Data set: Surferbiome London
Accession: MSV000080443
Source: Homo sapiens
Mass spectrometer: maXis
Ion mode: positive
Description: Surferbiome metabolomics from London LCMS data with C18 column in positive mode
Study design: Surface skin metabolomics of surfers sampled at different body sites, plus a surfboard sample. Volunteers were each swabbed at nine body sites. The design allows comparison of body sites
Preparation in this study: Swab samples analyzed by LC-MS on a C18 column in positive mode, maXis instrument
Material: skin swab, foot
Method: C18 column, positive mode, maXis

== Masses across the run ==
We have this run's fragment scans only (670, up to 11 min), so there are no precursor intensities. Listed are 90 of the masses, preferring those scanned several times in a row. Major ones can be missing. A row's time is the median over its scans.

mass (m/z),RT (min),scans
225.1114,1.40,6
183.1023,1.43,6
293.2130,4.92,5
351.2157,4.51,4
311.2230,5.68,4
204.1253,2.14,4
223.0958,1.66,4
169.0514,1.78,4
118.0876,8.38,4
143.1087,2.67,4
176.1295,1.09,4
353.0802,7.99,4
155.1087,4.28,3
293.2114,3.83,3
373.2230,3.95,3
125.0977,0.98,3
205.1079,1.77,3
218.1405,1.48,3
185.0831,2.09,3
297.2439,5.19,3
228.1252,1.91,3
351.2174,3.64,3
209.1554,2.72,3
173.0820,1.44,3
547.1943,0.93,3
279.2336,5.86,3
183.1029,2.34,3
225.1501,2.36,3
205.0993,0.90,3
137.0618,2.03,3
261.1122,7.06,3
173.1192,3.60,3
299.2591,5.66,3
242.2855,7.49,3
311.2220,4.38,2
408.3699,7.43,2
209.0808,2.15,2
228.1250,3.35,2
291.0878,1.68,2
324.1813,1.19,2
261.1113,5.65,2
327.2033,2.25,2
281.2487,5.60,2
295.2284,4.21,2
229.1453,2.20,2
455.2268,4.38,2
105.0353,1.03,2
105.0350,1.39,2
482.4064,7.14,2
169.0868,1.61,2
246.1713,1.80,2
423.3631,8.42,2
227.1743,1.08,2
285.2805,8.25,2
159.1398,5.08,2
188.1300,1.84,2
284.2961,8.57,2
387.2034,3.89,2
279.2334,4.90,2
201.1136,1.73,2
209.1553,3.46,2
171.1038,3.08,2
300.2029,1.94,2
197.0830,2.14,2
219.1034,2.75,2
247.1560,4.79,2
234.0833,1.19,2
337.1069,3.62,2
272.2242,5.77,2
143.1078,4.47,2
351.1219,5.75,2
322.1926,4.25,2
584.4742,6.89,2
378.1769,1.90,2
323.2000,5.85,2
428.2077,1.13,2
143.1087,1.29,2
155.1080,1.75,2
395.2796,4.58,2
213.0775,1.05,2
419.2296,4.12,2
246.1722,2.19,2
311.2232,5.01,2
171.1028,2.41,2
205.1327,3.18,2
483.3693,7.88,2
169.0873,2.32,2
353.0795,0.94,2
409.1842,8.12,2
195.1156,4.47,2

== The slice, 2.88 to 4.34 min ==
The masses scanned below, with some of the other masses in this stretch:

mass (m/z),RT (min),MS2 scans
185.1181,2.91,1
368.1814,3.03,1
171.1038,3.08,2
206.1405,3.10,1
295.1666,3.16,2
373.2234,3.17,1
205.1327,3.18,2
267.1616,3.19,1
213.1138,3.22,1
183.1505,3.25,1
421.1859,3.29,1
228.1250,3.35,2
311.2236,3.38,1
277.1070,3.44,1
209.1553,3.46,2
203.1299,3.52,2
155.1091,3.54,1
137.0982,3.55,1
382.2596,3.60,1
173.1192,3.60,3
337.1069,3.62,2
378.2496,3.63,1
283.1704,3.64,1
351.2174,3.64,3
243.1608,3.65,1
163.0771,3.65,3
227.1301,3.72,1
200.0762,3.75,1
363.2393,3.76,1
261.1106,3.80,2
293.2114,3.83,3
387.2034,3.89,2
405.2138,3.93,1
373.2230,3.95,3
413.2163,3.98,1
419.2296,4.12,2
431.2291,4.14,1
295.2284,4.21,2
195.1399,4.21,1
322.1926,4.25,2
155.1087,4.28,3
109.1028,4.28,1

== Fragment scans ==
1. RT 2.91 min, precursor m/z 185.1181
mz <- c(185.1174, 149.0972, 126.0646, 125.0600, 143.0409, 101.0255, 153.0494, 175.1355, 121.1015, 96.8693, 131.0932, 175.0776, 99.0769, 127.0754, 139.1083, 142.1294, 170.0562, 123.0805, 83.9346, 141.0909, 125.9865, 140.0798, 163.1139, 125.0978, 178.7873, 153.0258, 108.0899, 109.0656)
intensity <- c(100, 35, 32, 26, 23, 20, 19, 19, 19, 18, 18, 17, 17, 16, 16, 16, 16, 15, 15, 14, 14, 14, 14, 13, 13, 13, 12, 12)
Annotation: Ion formula probably C10H17O3+. Some main peaks are unassigned, so the spectrum may be mixed.

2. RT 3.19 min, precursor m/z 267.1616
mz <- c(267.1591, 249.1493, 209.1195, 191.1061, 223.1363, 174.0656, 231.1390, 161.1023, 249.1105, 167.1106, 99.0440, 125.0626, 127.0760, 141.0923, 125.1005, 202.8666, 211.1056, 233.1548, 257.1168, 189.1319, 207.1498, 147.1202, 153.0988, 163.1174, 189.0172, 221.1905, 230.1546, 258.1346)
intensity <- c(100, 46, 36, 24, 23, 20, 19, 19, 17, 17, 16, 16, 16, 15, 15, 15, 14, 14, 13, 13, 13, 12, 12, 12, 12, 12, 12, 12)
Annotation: Neutral losses: H2O to 249.1493, 2 H2O to 231.1390.

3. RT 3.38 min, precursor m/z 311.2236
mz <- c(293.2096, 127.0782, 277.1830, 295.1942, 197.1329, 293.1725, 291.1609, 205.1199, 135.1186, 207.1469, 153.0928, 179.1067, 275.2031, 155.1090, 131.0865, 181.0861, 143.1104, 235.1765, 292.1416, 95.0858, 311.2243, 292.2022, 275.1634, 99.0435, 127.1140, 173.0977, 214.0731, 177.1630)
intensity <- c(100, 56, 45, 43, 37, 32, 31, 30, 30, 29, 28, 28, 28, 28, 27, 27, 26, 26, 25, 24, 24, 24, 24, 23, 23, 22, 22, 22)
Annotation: Ion formula probably C18H31O4+. This scan alone may not settle the call. Some main peaks are unassigned, so the spectrum may be mixed.

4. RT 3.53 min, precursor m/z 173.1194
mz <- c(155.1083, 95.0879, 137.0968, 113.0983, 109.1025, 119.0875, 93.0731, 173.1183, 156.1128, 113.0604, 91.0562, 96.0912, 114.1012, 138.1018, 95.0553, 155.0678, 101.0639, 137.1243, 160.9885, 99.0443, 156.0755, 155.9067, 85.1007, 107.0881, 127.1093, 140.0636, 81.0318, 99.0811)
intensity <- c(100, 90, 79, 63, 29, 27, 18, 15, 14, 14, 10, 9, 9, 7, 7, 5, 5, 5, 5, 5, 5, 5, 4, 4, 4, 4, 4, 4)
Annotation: Neutral losses: H2O to 155.1083, 2 H2O to 137.0968, C2H4O2 to 113.0983, CH2O2 + H2O to 109.1025.

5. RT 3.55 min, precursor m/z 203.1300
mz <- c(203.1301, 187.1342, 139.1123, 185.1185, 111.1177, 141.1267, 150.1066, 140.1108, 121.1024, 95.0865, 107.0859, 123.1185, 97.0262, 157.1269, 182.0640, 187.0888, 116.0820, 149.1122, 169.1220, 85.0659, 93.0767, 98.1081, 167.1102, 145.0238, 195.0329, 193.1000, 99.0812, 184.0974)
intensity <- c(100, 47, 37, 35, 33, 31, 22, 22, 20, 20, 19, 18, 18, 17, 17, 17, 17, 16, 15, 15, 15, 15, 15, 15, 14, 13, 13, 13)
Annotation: Neutral losses: H2O to 185.1185, CH2O2 + H2O to 139.1123.

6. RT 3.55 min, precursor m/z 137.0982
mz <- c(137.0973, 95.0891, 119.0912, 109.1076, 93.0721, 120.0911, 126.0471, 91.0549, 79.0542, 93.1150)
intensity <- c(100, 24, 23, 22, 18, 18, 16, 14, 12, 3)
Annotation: Neutral losses: C2H6O to 91.0549.

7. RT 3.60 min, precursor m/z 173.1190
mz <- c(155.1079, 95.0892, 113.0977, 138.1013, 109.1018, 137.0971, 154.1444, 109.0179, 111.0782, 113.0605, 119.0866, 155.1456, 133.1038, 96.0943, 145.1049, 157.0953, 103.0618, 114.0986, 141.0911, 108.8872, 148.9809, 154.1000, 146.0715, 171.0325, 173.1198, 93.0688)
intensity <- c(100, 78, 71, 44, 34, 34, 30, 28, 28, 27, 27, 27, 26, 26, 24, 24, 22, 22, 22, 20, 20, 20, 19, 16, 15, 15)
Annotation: Neutral losses: H2O to 155.1079, 2 H2O to 137.0971, C2H4O2 to 113.0977, CH2O2 + H2O to 109.1018. Fragments with one fitting formula: 141.0911 C8H13O2+.

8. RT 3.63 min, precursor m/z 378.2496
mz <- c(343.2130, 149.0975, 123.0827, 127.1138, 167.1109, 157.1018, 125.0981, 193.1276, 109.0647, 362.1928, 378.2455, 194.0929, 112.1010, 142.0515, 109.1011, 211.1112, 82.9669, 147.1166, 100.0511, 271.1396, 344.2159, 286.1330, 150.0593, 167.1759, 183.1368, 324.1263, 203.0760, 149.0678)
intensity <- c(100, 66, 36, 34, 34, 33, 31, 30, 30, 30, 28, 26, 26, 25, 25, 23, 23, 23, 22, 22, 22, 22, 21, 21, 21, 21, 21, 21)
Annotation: Fragments with one fitting formula: 147.1166 C11H15+, 109.1011 C8H13+, 109.0647 C7H9O+.

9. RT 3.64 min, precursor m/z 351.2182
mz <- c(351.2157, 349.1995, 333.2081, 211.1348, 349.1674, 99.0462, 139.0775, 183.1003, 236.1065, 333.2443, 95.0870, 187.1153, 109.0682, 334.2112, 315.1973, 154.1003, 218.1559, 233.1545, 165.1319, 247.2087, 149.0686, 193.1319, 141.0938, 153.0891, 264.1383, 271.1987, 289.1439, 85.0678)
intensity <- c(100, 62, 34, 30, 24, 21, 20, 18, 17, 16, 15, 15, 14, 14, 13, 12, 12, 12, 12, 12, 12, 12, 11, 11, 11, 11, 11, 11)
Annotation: Ion formula probably C20H31O5+.

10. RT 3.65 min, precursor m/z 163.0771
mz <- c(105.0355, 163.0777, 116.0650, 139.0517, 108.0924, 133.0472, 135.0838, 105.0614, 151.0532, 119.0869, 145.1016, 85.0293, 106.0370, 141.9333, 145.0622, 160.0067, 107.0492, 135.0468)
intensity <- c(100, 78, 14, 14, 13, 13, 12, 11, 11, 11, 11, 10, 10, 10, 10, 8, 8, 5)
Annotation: Neutral losses: CO2 to 119.0869, C6H6 to 85.0293. Fragments with one fitting formula: 107.0492 C7H7O+.

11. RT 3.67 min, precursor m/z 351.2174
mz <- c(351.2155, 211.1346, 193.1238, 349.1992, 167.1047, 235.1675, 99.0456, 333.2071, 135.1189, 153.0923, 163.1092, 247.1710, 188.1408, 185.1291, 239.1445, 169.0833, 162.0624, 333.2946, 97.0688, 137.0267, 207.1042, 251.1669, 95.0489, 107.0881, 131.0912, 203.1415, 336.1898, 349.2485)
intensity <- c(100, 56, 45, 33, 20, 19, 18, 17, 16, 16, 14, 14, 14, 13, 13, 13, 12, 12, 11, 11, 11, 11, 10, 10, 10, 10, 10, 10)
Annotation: Ion formula probably C20H31O5+.

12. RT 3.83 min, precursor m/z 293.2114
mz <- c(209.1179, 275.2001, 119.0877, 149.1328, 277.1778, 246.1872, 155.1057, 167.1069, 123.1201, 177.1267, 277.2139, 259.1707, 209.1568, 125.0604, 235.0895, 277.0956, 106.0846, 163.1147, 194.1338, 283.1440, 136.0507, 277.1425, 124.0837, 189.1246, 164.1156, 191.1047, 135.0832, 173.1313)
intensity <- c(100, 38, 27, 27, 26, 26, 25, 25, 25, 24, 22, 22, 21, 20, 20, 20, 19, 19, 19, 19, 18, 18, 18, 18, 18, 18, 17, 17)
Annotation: Ion formula probably C18H29O3+.

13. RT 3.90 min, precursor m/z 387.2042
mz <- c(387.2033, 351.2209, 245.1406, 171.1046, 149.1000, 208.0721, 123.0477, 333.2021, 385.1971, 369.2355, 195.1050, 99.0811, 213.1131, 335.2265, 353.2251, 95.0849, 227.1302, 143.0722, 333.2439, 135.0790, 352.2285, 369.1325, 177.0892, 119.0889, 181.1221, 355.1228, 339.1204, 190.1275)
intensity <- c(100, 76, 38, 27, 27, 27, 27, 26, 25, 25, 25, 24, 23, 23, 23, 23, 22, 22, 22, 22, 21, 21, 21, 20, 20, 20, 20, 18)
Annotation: Fragments with one fitting formula: 95.0849 C7H11+.

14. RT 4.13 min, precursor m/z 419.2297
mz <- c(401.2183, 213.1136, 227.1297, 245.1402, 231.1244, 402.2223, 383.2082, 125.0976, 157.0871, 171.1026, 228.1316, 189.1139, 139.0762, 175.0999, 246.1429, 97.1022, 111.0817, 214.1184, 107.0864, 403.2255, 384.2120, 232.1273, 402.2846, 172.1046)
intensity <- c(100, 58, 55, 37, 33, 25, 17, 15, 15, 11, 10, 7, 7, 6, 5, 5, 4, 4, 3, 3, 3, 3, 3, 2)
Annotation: Neutral losses: H2O to 401.2183, 2 H2O to 383.2082. Ranked ion formulas (unconfirmed): C21H31N4O5+ 0.28.

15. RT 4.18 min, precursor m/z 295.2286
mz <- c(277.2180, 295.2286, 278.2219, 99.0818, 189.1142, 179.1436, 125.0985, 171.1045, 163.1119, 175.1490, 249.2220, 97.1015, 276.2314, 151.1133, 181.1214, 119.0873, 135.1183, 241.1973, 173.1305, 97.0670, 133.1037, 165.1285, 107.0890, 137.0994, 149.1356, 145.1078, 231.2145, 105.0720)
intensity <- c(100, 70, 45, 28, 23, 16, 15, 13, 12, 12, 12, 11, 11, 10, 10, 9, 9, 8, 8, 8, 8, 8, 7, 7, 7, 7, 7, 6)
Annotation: Neutral losses: CH2O2 to 249.2220. Fragments with one fitting formula: 163.1119 C11H15O+, 97.1015 C7H13+.

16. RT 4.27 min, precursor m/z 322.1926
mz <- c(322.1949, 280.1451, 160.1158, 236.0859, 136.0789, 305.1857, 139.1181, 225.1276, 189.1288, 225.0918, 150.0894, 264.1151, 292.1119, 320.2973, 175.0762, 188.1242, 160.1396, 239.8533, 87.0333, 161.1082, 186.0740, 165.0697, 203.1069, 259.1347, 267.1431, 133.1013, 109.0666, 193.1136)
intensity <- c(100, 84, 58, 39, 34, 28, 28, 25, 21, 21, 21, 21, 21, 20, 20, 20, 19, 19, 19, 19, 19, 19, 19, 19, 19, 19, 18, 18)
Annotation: Neutral losses: C3H6 to 280.1451, C6H10O5 to 160.1396. Fragments with one fitting formula: 133.1013 C10H13+.

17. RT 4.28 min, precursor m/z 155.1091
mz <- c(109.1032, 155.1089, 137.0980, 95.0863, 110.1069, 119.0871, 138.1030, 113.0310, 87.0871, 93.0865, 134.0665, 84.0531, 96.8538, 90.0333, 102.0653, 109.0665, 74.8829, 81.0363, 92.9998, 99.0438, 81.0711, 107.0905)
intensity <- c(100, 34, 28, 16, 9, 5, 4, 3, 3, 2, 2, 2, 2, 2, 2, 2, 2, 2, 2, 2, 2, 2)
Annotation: Neutral losses: H2O to 137.0980, CH2O2 to 109.1032, C2H4O2 to 95.0863.

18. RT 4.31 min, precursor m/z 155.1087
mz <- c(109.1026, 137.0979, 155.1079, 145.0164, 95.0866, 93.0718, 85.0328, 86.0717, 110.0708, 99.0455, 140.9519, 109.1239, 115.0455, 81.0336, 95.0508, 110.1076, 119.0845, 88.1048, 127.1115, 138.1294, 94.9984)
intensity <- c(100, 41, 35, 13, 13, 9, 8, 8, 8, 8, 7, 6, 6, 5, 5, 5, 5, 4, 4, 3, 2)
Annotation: Neutral losses: H2O to 137.0979, CH2O2 to 109.1026, C2H4O2 to 95.0866. Fragments with one fitting formula: 81.0336 C5H5O+.

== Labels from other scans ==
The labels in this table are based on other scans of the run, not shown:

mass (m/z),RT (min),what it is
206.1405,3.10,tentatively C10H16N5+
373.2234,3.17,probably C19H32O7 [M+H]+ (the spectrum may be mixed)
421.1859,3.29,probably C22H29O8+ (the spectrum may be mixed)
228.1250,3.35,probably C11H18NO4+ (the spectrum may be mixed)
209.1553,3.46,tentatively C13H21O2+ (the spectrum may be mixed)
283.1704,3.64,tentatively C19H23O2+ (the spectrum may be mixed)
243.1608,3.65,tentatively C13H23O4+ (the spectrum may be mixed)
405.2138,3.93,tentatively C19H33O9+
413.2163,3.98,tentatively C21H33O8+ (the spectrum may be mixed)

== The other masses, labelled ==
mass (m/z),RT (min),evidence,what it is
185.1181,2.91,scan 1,tentatively C10H17O3+ (the spectrum may be mixed)
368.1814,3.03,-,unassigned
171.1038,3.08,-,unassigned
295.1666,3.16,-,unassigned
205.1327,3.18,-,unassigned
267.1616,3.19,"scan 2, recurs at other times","unassigned (perhaps background, or a peak's tail)"
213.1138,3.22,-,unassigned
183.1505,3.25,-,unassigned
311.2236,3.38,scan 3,tentatively C18H31O4+ (the spectrum may be mixed)
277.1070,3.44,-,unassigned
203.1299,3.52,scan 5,unassigned
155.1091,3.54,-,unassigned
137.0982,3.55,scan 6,unassigned
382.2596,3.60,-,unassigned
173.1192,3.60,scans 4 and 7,unassigned
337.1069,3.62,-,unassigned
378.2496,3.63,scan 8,unassigned
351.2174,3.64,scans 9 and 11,tentatively C20H31O5+
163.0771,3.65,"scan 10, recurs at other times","unassigned (perhaps background, or a peak's tail)"
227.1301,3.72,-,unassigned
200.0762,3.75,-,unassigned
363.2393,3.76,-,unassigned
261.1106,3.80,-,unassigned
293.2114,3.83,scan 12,tentatively C18H29O3+
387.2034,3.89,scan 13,unassigned
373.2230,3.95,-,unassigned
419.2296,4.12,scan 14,unassigned
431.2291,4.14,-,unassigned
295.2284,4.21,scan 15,unassigned
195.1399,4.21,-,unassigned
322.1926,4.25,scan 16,unassigned
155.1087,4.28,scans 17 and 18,unassigned
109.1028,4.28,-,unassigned